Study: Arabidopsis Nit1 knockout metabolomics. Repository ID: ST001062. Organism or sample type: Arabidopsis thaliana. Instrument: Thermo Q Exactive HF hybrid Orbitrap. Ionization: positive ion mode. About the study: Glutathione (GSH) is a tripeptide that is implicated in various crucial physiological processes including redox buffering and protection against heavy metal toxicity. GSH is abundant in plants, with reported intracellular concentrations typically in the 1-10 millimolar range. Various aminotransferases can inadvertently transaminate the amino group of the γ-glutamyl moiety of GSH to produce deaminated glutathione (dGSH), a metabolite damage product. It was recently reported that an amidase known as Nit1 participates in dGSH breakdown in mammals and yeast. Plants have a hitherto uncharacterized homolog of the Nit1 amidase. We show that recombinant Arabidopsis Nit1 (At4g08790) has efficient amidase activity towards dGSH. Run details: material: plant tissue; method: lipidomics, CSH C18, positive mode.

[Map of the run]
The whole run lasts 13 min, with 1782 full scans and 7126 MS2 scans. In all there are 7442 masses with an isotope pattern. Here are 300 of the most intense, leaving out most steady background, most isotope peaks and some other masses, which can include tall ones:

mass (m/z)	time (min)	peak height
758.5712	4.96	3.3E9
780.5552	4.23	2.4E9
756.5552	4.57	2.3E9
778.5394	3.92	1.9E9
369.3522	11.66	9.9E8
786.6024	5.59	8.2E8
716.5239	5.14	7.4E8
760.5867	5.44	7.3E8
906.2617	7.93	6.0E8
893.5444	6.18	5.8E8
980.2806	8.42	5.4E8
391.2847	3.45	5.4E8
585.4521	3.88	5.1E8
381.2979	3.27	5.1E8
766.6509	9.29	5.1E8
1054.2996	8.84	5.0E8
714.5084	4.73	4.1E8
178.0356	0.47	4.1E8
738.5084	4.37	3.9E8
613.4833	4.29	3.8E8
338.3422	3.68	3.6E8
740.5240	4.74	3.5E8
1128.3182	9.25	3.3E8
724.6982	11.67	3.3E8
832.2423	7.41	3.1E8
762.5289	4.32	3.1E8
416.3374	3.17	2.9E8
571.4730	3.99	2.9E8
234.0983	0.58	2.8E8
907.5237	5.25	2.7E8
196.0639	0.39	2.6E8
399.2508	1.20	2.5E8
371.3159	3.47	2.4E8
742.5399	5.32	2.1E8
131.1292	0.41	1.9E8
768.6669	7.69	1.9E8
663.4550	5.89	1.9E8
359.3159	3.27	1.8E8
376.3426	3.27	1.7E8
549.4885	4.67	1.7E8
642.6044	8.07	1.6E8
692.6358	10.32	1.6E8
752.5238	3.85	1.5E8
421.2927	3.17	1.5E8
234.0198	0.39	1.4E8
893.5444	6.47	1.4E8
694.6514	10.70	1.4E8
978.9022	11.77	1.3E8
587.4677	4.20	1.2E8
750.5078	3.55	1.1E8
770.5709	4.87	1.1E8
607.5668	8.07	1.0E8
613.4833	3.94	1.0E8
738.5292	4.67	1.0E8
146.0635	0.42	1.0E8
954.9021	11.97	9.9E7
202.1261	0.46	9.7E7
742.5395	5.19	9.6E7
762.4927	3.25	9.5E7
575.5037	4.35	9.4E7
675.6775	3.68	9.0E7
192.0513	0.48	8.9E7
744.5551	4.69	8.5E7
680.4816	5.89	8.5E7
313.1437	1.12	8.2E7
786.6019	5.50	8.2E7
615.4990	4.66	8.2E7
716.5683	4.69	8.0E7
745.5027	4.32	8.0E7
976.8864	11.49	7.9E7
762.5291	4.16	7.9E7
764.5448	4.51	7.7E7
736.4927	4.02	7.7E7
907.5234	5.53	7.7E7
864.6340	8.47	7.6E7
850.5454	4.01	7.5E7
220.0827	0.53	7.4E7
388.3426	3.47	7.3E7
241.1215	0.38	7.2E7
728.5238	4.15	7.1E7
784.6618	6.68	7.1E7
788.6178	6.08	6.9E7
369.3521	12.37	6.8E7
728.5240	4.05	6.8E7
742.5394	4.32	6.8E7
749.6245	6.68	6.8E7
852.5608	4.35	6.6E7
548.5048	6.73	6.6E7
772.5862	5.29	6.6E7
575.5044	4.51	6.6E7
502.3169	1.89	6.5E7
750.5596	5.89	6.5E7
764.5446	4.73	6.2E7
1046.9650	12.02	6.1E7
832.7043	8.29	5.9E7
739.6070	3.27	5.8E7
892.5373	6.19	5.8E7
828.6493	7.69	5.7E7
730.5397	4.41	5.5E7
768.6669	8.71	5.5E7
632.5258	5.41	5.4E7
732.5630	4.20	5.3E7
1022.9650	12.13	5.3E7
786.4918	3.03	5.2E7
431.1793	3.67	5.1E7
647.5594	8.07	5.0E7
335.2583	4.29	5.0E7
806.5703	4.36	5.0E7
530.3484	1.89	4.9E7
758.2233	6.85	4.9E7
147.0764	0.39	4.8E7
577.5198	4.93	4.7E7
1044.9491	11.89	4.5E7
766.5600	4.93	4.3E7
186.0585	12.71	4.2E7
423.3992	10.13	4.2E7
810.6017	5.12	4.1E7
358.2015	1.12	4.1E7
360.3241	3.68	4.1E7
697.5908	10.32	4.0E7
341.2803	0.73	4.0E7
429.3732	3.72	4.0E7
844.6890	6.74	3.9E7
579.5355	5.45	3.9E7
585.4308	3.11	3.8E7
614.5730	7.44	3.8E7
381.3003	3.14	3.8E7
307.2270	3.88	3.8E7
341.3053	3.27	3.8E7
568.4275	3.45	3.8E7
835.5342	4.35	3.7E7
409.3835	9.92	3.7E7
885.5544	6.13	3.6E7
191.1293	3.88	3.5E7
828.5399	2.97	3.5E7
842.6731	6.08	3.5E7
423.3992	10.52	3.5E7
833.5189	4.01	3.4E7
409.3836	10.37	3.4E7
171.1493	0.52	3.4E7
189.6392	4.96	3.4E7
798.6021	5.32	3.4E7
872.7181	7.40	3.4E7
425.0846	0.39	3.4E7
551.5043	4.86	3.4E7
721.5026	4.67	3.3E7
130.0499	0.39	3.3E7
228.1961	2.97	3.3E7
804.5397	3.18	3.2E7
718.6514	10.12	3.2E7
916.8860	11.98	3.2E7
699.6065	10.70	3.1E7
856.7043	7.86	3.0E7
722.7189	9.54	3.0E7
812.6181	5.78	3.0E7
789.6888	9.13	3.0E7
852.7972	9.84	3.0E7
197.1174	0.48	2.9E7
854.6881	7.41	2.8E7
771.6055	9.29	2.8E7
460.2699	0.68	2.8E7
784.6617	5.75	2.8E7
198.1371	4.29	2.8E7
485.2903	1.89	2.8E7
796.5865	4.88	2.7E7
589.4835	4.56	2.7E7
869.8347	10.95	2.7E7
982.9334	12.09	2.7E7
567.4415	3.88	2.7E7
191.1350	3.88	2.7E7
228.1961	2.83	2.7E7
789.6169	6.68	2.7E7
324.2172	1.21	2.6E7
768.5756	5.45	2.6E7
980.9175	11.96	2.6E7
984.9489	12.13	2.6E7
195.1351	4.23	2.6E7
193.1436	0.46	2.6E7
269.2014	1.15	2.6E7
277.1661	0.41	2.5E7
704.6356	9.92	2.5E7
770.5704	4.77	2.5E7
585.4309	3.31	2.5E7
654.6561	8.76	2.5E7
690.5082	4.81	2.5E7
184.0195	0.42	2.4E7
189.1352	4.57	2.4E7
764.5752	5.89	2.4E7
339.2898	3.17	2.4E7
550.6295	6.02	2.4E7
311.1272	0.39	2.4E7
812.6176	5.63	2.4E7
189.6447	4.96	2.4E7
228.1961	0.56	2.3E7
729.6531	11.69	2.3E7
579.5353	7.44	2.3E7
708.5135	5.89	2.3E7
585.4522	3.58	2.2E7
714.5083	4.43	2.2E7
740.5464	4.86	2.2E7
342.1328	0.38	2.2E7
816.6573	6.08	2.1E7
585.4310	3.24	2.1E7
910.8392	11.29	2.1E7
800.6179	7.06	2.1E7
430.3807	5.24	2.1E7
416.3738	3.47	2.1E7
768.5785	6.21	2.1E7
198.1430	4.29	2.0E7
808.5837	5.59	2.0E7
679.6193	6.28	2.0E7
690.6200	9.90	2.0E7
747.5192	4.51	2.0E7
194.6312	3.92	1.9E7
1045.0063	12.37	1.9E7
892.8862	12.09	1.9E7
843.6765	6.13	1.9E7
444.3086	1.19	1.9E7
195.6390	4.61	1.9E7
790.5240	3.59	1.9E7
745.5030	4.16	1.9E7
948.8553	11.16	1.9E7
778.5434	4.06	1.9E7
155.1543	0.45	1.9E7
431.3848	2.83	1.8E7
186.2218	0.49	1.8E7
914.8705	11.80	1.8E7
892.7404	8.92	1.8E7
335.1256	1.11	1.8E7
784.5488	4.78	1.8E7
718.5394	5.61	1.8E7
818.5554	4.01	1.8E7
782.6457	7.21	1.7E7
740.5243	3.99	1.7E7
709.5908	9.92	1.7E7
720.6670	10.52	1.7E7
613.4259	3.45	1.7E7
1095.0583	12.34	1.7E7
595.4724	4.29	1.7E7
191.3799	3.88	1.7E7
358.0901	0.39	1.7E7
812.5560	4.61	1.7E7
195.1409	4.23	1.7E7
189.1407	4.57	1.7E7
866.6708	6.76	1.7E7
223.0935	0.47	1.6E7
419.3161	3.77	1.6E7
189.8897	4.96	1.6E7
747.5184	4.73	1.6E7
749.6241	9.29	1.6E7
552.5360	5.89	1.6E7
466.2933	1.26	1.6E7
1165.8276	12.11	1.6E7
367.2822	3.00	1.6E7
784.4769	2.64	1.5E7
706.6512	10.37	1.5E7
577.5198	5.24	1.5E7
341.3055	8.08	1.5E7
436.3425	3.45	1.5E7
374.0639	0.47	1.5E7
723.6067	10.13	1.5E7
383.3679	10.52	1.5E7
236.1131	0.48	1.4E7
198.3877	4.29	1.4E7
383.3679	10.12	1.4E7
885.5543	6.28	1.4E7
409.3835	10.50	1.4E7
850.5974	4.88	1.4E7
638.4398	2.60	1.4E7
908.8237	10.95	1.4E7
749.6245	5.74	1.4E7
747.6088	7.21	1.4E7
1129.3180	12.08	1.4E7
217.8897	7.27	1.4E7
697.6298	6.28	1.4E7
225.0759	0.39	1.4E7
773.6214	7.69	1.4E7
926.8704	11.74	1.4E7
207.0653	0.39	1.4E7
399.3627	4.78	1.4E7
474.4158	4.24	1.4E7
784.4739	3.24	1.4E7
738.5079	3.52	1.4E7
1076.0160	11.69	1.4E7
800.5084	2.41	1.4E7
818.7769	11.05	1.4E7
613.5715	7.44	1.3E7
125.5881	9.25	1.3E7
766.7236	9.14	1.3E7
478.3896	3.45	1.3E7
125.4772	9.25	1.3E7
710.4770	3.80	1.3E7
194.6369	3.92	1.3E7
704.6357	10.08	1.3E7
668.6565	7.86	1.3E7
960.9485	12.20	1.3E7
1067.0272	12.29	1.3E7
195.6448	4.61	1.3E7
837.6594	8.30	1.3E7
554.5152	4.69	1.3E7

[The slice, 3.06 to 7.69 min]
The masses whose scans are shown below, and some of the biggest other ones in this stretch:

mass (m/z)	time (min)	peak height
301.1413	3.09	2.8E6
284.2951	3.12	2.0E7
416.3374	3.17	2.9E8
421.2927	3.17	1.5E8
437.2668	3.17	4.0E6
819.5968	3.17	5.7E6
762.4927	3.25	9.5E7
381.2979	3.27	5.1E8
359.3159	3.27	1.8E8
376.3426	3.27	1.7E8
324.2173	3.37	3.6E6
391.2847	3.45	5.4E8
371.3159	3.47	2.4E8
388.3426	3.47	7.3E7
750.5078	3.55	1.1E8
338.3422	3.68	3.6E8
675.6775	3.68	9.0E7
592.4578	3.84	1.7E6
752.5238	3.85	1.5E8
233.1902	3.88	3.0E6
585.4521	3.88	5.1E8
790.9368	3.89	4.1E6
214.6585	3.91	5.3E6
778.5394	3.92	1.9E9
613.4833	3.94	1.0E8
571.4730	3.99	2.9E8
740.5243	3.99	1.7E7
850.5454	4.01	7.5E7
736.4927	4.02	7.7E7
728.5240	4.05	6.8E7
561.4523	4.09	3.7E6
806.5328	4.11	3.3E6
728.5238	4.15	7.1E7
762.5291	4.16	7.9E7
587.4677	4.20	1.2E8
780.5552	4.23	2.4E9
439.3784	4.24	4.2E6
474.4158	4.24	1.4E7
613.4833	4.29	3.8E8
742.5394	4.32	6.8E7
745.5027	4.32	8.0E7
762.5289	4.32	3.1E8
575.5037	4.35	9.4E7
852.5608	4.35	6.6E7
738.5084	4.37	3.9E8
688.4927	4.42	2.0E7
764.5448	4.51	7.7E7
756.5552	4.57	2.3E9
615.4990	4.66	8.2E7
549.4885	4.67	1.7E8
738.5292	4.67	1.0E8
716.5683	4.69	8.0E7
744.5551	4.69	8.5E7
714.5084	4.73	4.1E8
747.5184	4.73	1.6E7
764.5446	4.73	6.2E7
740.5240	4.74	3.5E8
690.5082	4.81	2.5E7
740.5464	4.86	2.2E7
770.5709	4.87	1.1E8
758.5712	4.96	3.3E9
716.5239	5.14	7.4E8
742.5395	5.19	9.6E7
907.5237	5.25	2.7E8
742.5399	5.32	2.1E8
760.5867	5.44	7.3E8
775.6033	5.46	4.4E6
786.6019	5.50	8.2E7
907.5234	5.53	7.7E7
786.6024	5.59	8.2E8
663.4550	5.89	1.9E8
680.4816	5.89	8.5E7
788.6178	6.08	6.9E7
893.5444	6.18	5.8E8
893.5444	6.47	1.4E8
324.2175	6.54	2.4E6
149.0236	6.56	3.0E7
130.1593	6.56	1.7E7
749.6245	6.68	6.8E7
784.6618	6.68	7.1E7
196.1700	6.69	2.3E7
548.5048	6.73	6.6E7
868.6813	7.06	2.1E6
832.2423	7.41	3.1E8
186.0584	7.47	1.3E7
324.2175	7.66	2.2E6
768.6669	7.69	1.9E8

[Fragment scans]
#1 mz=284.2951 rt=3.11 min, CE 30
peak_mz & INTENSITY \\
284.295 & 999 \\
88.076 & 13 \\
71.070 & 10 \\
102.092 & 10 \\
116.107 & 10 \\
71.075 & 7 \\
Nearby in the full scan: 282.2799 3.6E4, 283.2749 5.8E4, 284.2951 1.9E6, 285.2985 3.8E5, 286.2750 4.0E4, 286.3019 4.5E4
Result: Likely formula C18H37NO ([M+H]+, ion C18H38NO+). (p = 0.99).
Assigned peaks: m/z 284.295 C18H38NO+ precursor; m/z 116.107 C6H14NO+; m/z 102.092 C5H12NO+; m/z 88.076 C4H10NO+
Chance of each structure for C18H37NO [M+H]+: N,N-dimethylhexadecanamide, CCCCCCCCCCCCCCCC(=O)N(C)C: 10%; not listed: 90%

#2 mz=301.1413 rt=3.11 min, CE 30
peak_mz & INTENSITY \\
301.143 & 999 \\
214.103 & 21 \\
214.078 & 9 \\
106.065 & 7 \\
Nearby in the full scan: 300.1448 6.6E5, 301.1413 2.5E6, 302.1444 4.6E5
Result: Composition C16H22NaO4+; not identified further. Another ion of the same compound would help confirm this.

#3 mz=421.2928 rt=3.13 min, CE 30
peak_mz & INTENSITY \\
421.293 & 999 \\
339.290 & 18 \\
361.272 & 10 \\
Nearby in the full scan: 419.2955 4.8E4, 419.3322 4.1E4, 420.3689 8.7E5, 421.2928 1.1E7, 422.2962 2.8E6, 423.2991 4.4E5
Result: Best ion formula, uncertain: C23H42NaO5+.
Assigned peaks: m/z 421.293 C23H42NaO5+ precursor; m/z 361.272 C21H38NaO3+; m/z 339.290 C21H39O3+

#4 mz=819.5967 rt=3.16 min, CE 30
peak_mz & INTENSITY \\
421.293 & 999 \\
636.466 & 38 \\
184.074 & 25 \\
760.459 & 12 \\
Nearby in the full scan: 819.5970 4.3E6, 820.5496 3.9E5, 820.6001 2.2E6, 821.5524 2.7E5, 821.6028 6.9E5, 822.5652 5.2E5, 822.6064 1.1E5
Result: Comes out with scan 3, and the two masses fit one molecule, C23H42O5, as [M+Na]+ there and [2M+Na]+ here. So this ion is probably C46H84NaO10+.
Assigned peaks: m/z 421.293 C23H42NaO5+

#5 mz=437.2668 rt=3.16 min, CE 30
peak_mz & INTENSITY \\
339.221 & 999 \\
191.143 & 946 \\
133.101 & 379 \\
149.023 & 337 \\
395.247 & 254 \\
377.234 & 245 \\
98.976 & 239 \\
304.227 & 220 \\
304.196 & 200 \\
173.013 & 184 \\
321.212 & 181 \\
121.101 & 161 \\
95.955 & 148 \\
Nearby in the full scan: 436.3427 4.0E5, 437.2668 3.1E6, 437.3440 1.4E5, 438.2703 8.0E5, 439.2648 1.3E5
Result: Comes out with scan 3, and together they fit one molecule, C23H42O5, as [M+Na]+ there and [M+K]+ here. That would make the ion C23H42KO5+.

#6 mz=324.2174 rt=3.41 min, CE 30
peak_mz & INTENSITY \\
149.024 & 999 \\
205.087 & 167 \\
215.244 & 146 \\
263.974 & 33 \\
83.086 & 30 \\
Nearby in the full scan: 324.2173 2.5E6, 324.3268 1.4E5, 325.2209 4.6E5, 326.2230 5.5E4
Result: Likely Dipentyl phthalate, CCCCCOC(=O)c1ccccc1C(=O)OCCCCC or a close isomer (C18H26O4, [M+NH4]+). (p = 0.83).
Assigned peaks: m/z 149.024 C8H5O3+

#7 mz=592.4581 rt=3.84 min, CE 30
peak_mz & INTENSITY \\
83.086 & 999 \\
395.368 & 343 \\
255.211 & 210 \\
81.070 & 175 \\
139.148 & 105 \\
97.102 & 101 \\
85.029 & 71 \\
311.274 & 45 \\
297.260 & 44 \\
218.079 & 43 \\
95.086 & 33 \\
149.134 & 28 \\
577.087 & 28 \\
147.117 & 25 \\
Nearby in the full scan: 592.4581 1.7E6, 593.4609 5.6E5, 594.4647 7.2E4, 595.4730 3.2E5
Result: Composition C35H62NO6+; not identified further. (p = 1.00). Class: Steroids and steroid derivatives.
Assigned peaks: m/z 395.368 C29H47+; m/z 311.274 C23H35+; m/z 255.211 C19H27+; m/z 139.148 C10H19+; m/z 97.102 C7H13+; m/z 85.029 C4H5O2+; m/z 83.086 C6H11+; m/z 81.070 C6H9+

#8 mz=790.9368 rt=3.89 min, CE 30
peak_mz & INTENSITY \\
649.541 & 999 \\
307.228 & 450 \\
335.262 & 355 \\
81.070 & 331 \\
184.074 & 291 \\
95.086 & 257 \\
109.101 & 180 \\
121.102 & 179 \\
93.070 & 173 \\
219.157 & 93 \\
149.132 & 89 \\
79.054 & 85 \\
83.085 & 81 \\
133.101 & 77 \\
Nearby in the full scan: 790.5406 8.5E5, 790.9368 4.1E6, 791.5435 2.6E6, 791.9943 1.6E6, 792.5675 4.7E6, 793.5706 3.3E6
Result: Fragments with one fitting formula: 149.132 C11H17+, 133.101 C10H13+, 121.102 C9H13+, 109.101 C8H13+, 95.086 C7H11+, 93.070 C7H9+, 83.085 C6H11+, 81.070 C6H9+, 79.054 C6H7+.

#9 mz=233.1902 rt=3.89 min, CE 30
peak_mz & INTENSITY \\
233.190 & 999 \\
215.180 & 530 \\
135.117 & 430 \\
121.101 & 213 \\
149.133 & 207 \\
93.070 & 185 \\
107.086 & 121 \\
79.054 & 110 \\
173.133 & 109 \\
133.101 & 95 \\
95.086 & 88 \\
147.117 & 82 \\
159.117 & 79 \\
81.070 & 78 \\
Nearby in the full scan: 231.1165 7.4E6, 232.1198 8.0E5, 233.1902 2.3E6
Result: Composition C16H25O+; not identified further. (p = 1.00).
Assigned peaks: m/z 233.190 C16H25O+ precursor; m/z 215.180 C16H23+; m/z 173.133 C13H17+; m/z 159.117 C12H15+; m/z 149.133 C11H17+; m/z 147.117 C11H15+; m/z 135.117 C10H15+; m/z 133.101 C10H13+; m/z 121.101 C9H13+; m/z 107.086 C8H11+; m/z 95.086 C7H11+; m/z 93.070 C7H9+; m/z 81.070 C6H9+; m/z 79.054 C6H7+

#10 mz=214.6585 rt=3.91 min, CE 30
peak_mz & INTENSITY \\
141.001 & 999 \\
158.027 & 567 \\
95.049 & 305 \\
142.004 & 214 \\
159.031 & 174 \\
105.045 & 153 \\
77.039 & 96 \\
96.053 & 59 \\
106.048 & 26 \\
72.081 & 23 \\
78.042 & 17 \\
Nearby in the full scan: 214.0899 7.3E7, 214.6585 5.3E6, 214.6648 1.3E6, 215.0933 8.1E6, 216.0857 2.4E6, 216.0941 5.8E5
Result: Unassigned. The spectrum may be mixed.

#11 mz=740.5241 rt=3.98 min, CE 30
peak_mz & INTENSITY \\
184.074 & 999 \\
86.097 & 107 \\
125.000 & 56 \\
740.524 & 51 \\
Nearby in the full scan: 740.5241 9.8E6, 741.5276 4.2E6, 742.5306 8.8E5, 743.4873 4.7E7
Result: Likely formula C41H74NO8P ([M+H]+, ion C41H75NO8P+). (p = 0.94).
Assigned peaks: m/z 740.524 C41H75NO8P+ precursor; m/z 184.074 C5H15NO4P+; m/z 125.000 C2H6O4P+; m/z 86.097 C5H12N+

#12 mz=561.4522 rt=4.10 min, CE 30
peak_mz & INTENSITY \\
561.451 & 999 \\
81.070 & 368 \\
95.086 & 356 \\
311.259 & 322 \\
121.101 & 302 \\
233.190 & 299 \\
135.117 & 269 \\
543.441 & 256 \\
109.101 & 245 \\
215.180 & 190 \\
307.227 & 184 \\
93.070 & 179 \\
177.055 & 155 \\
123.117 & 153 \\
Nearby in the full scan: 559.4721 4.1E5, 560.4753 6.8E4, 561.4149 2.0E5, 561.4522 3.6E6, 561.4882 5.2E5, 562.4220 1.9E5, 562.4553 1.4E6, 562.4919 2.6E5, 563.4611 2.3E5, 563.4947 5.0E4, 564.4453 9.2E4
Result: Composition C35H61O5+; not identified further. (p = 0.99). Class: Glycerolipids.
Assigned peaks: m/z 561.451 C35H61O5+ precursor; m/z 543.441 C35H59O4+; m/z 311.259 C19H35O3+; m/z 307.227 C19H31O3+; m/z 233.190 C16H25O+; m/z 215.180 C16H23+; m/z 177.055 C10H9O3+; m/z 135.117 C10H15+; m/z 123.117 C9H15+; m/z 121.101 C9H13+; m/z 109.101 C8H13+; m/z 95.086 C7H11+; m/z 93.070 C7H9+; m/z 81.070 C6H9+

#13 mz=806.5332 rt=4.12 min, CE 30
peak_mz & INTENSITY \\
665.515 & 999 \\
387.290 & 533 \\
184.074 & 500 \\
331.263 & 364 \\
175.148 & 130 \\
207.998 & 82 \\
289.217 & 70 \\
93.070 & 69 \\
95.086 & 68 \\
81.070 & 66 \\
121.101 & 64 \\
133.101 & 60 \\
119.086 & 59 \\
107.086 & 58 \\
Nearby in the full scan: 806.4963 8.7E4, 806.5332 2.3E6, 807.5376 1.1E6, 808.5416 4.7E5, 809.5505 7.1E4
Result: Composition C43H78NNaO9P+; not identified further. (p = 0.94). Class: Glycerophospholipids. Another ion of the same compound would help confirm this.
Assigned peaks: m/z 387.290 C25H39O3+; m/z 331.263 C22H35O2+; m/z 289.217 C19H29O2+; m/z 207.998 C3H8NNaO6P+; m/z 175.148 C13H19+; m/z 133.101 C10H13+; m/z 121.101 C9H13+; m/z 119.086 C9H11+; m/z 107.086 C8H11+; m/z 95.086 C7H11+; m/z 93.070 C7H9+; m/z 81.070 C6H9+

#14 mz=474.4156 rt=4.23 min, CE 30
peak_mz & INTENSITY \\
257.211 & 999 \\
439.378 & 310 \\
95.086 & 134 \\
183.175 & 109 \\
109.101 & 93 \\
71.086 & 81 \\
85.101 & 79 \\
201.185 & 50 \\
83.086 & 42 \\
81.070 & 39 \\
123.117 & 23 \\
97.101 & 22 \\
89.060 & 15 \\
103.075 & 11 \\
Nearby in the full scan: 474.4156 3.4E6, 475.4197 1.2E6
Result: Fragments are those of a diacylglycerol. Mass fits DG 12:0_12:0, C27H52O5, as [M+NH4]+.
Assigned peaks: m/z 439.378 C27H51O4+; m/z 257.211 C15H29O3+; m/z 201.185 C12H25O2+; m/z 183.175 C12H23O+; m/z 109.101 C8H13+; m/z 95.086 C7H11+; m/z 85.101 C6H13+; m/z 83.086 C6H11+; m/z 71.086 C5H11+

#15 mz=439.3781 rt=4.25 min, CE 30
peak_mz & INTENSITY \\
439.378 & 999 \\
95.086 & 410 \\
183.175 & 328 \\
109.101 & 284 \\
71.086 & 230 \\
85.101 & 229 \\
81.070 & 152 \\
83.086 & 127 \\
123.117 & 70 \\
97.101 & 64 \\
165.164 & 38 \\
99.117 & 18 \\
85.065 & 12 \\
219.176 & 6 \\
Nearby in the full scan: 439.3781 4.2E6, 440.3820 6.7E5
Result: Comes out with scan 14, and together they fit one molecule, C27H52O5, as [M+NH4]+ there and [M+H-H2O]+ here. That would make the ion C27H51O4+.
Assigned peaks: m/z 439.378 C27H51O4+ precursor; m/z 183.175 C12H23O+; m/z 165.164 C12H21+; m/z 123.117 C9H15+; m/z 109.101 C8H13+; m/z 99.117 C7H15+; m/z 97.101 C7H13+; m/z 95.086 C7H11+; m/z 85.101 C6H13+; m/z 83.086 C6H11+; m/z 81.070 C6H9+; m/z 71.086 C5H11+

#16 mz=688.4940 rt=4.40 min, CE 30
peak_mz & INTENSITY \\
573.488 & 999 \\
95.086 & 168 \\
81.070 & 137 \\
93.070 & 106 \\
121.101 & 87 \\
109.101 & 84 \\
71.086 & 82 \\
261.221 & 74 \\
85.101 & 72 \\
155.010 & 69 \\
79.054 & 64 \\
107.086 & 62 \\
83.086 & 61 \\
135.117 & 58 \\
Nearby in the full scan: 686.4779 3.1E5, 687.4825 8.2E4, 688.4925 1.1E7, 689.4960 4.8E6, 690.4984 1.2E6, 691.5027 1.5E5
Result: Composition C37H71NO8P+; not identified further. (p = 0.98). Class: Glycerophospholipids.
Assigned peaks: m/z 261.221 C18H29O+; m/z 155.010 C3H8O5P+; m/z 135.117 C10H15+; m/z 121.101 C9H13+; m/z 109.101 C8H13+; m/z 107.086 C8H11+; m/z 95.086 C7H11+; m/z 93.070 C7H9+; m/z 85.101 C6H13+; m/z 83.086 C6H11+; m/z 81.070 C6H9+; m/z 79.054 C6H7+; m/z 71.086 C5H11+

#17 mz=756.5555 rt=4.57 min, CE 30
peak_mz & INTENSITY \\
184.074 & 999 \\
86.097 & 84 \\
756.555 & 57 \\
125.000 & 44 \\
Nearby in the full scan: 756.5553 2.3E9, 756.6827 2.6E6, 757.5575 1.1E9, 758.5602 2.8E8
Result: Likely formula C42H78NO8P ([M+H]+, ion C42H79NO8P+). (p = 0.98). Class: Glycerophospholipids.
Assigned peaks: m/z 756.555 C42H79NO8P+ precursor; m/z 184.074 C5H15NO4P+; m/z 125.000 C2H6O4P+; m/z 86.097 C5H12N+

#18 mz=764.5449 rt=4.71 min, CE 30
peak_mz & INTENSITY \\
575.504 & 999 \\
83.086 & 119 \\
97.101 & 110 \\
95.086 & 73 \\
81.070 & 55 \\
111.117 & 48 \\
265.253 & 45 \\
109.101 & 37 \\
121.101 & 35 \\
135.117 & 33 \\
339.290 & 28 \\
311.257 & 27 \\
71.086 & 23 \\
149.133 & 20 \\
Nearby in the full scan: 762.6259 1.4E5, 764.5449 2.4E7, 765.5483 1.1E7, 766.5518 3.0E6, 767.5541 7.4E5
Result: Lipid: PG 34:2 (C40H75O10P, [M+NH4]+).
Assigned peaks: m/z 575.504 C37H67O4+; m/z 265.253 C18H33O+; m/z 111.117 C8H15+; m/z 97.101 C7H13+; m/z 95.086 C7H11+; m/z 83.086 C6H11+; m/z 81.070 C6H9+

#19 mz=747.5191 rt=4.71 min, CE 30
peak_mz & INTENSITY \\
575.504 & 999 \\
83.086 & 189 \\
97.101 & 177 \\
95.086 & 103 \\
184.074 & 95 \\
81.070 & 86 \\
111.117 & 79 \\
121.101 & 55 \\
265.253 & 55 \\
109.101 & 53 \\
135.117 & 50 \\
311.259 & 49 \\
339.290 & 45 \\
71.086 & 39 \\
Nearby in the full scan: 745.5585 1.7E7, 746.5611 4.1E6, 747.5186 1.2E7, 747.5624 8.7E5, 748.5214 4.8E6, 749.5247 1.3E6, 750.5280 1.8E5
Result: Appears at about the same time as scan 18, and the two masses fit one molecule, C40H75O10P, as [M+NH4]+ there and [M+H]+ here. So this ion is probably C40H76O10P+.
Assigned peaks: m/z 575.504 C37H67O4+; m/z 339.290 C21H39O3+; m/z 311.259 C19H35O3+; m/z 265.253 C18H33O+; m/z 135.117 C10H15+; m/z 121.101 C9H13+; m/z 111.117 C8H15+; m/z 109.101 C8H13+; m/z 97.101 C7H13+; m/z 95.086 C7H11+; m/z 83.086 C6H11+; m/z 81.070 C6H9+

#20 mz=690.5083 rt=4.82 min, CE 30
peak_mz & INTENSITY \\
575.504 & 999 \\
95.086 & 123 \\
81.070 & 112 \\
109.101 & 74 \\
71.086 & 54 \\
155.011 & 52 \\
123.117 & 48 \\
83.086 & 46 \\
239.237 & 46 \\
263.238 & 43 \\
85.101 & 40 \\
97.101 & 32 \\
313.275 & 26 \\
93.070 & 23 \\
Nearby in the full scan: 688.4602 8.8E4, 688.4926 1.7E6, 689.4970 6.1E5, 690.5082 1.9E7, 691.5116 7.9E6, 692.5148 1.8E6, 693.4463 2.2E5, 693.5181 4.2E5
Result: Composition C37H73NO8P+; not identified further. (p = 1.00). Class: Glycerophospholipids.
Assigned peaks: m/z 263.238 C18H31O+; m/z 239.237 C16H31O+; m/z 155.011 C3H8O5P+; m/z 123.117 C9H15+; m/z 109.101 C8H13+; m/z 95.086 C7H11+; m/z 85.101 C6H13+; m/z 83.086 C6H11+; m/z 81.070 C6H9+; m/z 71.086 C5H11+

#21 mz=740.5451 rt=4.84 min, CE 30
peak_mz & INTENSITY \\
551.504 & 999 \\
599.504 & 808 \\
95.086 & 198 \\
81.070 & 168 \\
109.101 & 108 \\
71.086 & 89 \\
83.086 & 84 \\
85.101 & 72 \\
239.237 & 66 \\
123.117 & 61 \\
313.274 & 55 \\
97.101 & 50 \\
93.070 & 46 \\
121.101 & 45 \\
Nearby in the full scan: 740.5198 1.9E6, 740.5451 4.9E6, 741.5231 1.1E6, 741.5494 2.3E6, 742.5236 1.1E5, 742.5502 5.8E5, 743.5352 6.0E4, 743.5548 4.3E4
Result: Composition C38H79NO10P+; not identified further. (p = 0.93). Class: Glycerophospholipids. Another ion of the same compound would help confirm this.
Assigned peaks: m/z 551.504 C35H67O4+; m/z 313.274 C19H37O3+; m/z 239.237 C16H31O+; m/z 123.117 C9H15+; m/z 121.101 C9H13+; m/z 109.101 C8H13+; m/z 97.101 C7H13+; m/z 95.086 C7H11+; m/z 93.070 C7H9+; m/z 85.101 C6H13+; m/z 83.086 C6H11+; m/z 81.070 C6H9+; m/z 71.086 C5H11+

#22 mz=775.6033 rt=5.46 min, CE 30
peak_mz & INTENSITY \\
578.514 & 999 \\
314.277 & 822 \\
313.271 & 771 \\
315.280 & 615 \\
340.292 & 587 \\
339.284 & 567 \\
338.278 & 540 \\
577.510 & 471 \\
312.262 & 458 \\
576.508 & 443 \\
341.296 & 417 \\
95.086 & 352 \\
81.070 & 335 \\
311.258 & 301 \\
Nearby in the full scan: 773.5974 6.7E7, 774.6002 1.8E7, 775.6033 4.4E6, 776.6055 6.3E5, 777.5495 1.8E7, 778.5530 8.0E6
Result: Fragments with one fitting formula: 95.086 C7H11+, 81.070 C6H9+.

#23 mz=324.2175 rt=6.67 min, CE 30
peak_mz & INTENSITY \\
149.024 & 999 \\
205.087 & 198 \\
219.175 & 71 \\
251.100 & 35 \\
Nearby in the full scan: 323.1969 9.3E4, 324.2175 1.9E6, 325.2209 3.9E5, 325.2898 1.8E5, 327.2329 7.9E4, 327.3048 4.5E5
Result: Likely formula C18H26O4 ([M+NH4]+, ion C18H30NO4+). (p = 0.99). Class: Benzene and substituted derivatives.
Assigned peaks: m/z 219.175 C15H23O+; m/z 149.024 C8H5O3+

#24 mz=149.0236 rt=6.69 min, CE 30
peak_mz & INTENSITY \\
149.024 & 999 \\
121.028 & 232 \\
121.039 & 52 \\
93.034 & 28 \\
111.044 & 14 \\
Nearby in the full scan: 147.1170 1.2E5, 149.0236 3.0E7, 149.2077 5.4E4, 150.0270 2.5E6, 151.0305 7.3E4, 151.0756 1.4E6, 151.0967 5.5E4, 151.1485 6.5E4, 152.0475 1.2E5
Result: Composition C8H5O3+; not identified further. (p = 1.00).
Assigned peaks: m/z 149.024 C8H5O3+ precursor; m/z 121.028 C7H5O2+; m/z 93.034 C6H5O+

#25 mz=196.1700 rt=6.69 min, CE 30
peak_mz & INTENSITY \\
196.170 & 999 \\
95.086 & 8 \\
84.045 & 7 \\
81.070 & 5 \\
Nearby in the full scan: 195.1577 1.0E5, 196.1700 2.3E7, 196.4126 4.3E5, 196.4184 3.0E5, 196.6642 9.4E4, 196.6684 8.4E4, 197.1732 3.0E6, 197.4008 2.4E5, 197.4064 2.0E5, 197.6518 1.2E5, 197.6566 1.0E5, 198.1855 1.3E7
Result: Composition C12H22NO+; not identified further. (p = 1.00).
Assigned peaks: m/z 196.170 C12H22NO+ precursor; m/z 95.086 C7H11+; m/z 84.045 C4H6NO+; m/z 81.070 C6H9+

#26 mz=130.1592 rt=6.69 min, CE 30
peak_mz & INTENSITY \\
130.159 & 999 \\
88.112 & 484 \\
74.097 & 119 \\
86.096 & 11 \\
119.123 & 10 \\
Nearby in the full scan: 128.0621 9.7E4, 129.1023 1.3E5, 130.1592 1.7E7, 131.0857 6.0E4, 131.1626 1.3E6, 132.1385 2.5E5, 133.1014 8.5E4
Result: Composition C8H20N+; not identified further. (p = 1.00). Class: Organonitrogen compounds.
Assigned peaks: m/z 130.159 C8H20N+ precursor; m/z 88.112 C5H14N+; m/z 74.097 C4H12N+

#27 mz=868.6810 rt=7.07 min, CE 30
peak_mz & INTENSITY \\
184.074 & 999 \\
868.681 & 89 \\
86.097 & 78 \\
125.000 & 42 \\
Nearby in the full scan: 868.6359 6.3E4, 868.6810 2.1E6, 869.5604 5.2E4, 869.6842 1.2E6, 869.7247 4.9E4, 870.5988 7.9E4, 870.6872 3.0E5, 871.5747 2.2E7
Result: Likely formula C50H94NO8P ([M+H]+, ion C50H95NO8P+). (p = 0.93). Class: Glycerophospholipids.
Assigned peaks: m/z 868.681 C50H95NO8P+ precursor; m/z 184.074 C5H15NO4P+; m/z 125.000 C2H6O4P+; m/z 86.097 C5H12N+

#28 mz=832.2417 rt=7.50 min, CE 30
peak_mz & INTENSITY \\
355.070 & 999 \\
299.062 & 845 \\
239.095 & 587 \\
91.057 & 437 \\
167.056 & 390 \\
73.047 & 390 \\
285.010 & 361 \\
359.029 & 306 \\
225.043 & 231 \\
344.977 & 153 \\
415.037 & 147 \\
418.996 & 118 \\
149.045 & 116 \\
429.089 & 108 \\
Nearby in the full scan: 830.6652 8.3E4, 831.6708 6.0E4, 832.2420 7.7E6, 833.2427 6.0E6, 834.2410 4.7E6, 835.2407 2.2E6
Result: Likely siloxane background ion. (p = 0.95)

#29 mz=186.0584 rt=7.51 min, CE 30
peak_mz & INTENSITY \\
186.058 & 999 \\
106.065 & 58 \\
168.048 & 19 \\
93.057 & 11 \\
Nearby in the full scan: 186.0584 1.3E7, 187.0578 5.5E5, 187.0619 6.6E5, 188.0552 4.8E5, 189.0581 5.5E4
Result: Best ion formula, uncertain: C8H12NO2S+. The call may need more than this one scan. (p = 0.83).
Assigned peaks: m/z 186.058 C8H12NO2S+ precursor; m/z 168.048 C8H10NOS+; m/z 106.065 C7H8N+; m/z 93.057 C6H7N+•

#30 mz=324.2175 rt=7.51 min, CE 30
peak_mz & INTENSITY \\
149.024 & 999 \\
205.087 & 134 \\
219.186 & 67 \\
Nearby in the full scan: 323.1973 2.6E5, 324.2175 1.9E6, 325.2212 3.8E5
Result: Likely Dipentyl phthalate, CCCCCOC(=O)c1ccccc1C(=O)OCCCCC or a close isomer (C18H26O4, [M+NH4]+). (p = 0.83).
Assigned peaks: m/z 149.024 C8H5O3+

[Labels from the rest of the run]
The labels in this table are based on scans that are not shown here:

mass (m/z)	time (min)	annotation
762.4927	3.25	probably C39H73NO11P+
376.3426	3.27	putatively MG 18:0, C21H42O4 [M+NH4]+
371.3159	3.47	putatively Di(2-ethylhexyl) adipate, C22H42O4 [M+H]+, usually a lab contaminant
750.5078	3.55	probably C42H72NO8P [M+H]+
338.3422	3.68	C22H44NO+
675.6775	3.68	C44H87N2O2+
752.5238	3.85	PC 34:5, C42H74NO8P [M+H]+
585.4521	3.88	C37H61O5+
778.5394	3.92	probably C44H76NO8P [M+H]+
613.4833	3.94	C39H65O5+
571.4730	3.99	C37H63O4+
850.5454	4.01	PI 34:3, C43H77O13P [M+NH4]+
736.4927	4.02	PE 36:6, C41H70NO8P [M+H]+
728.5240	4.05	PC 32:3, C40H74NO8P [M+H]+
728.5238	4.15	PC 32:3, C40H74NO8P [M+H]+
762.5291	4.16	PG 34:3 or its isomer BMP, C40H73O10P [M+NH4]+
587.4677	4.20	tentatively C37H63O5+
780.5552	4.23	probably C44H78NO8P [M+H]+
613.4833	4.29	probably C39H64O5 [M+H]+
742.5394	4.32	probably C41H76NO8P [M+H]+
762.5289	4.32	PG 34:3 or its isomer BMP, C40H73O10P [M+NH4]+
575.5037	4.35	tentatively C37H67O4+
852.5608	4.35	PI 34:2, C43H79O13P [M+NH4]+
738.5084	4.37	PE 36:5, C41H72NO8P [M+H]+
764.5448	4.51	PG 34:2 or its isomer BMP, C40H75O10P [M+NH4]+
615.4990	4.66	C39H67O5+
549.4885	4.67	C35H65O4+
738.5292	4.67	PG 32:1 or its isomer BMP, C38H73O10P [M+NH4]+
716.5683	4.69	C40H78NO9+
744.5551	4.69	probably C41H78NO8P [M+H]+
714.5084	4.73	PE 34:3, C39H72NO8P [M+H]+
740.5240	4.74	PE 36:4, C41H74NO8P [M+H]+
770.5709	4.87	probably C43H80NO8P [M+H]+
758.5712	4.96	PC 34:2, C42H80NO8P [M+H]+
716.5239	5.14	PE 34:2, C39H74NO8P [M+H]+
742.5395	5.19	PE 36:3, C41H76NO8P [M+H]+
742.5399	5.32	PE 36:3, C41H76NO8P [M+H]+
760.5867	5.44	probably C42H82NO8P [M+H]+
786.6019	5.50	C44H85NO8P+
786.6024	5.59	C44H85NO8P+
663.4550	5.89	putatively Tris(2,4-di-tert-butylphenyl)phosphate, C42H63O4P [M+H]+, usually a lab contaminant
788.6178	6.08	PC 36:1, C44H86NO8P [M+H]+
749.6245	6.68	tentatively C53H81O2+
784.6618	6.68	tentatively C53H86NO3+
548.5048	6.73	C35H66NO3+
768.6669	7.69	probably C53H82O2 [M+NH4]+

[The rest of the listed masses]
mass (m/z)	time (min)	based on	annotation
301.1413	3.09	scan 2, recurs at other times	probably C16H22NaO4+ (perhaps background, or a peak's tail)
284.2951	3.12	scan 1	probably C18H37NO [M+H]+
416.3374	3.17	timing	probably [M+NH4]+ of the molecule that gives 421.2927 (tentatively C23H42O5)
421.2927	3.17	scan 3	tentatively C23H42NaO5+, which with 416.3374, 437.2668 and 819.5968 fits [M+Na]+ of C23H42O5
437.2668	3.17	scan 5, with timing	probably [M+K]+ of the molecule that gives 421.2927 (tentatively C23H42O5)
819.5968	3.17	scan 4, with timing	probably [2M+Na]+ of the molecule that gives 421.2927 (tentatively C23H42O5)
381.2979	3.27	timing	probably [M+Na]+ of the molecule that gives 376.3426 (putatively MG 18:0)
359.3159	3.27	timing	probably [M+H]+ of the molecule that gives 376.3426 (putatively MG 18:0)
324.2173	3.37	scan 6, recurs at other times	likely Dipentyl phthalate or an isomer, C18H26O4 [M+NH4]+, usually a lab contaminant (perhaps background, or a peak's tail)
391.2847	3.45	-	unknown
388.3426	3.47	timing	probably [M+NH4]+ of the molecule that gives 371.3159 (putatively Di(2-ethylhexyl) adipate), usually a lab contaminant
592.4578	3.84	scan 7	C35H62NO6+
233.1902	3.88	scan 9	C16H25O+
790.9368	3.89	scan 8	unknown
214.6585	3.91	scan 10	unknown
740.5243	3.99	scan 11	probably C41H74NO8P [M+H]+
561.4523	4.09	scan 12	C35H61O5+
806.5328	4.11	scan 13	probably C43H78NNaO9P+
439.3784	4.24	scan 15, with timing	probably [M+H-H2O]+ of the molecule that gives 474.4158 (DG 12:0_12:0)
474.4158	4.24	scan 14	DG 12:0_12:0, C27H52O5 [M+NH4]+
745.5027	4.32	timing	probably [M+H]+ of the molecule that gives 762.5289 (PG 34:3 or its isomer BMP)
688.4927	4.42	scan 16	C37H71NO8P+
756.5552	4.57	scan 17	probably C42H78NO8P [M+H]+
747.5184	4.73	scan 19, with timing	probably [M+H]+ of the molecule that gives 764.5446 (PG 34:2 or its isomer BMP)
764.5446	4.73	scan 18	PG 34:2 or its isomer BMP, C40H75O10P [M+NH4]+
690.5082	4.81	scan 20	C37H73NO8P+
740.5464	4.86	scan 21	probably C38H79NO10P+
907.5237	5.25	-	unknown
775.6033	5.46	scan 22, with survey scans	probably an isotope peak of 772.5941
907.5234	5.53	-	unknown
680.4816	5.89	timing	probably [M+NH4]+ of the molecule that gives 663.4550 (putatively Tris(2,4-di-tert-butylphenyl)phosphate), usually a lab contaminant
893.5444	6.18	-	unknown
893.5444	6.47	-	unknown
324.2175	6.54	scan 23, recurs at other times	probably C18H26O4 [M+NH4]+ (perhaps background, or a peak's tail)
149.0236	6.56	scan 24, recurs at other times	C8H5O3+ (perhaps background, or a peak's tail)
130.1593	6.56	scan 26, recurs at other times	C8H20N+ (perhaps background, or a peak's tail)
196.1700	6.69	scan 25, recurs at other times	C12H22NO+ (perhaps background, or a peak's tail)
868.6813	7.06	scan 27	probably C50H94NO8P [M+H]+
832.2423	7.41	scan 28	probably a siloxane background ion
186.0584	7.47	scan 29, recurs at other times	tentatively C8H12NO2S+ (perhaps background, or a peak's tail)
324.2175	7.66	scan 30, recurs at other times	likely Dipentyl phthalate or an isomer, C18H26O4 [M+NH4]+, usually a lab contaminant (perhaps background, or a peak's tail)

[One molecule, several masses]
- At 3.17 min, 4 masses probably come from one molecule, C23H42O5: 421.2927 [M+Na]+, 416.3374 [M+NH4]+, 437.2668 [M+K]+ and 819.5968 [2M+Na]+.
- At 3.27 min, 3 masses probably come from one molecule, putatively MG 18:0 (C21H42O4): 376.3426 [M+NH4]+, 359.3159 [M+H]+ and 381.2979 [M+Na]+.
- At 3.47 min, 2 masses probably come from one molecule, putatively Di(2-ethylhexyl) adipate (C22H42O4), usually a lab contaminant: 371.3159 [M+H]+ and 388.3426 [M+NH4]+.
- At 4.24 min, 2 masses probably come from one molecule, DG 12:0_12:0 (C27H52O5): 474.4158 [M+NH4]+ and 439.3784 [M+H-H2O]+.
- At 4.32 min, 2 masses probably come from one molecule, PG 34:3 or its isomer BMP (C40H73O10P): 762.5289 [M+NH4]+ and 745.5027 [M+H]+.
- At 4.73 min, 2 masses probably come from one molecule, PG 34:2 or its isomer BMP (C40H75O10P): 764.5446 [M+NH4]+ and 747.5184 [M+H]+.
- At 5.89 min, 2 masses probably come from one molecule, putatively Tris(2,4-di-tert-butylphenyl)phosphate (C42H63O4P), usually a lab contaminant: 663.4550 [M+H]+ and 680.4816 [M+NH4]+.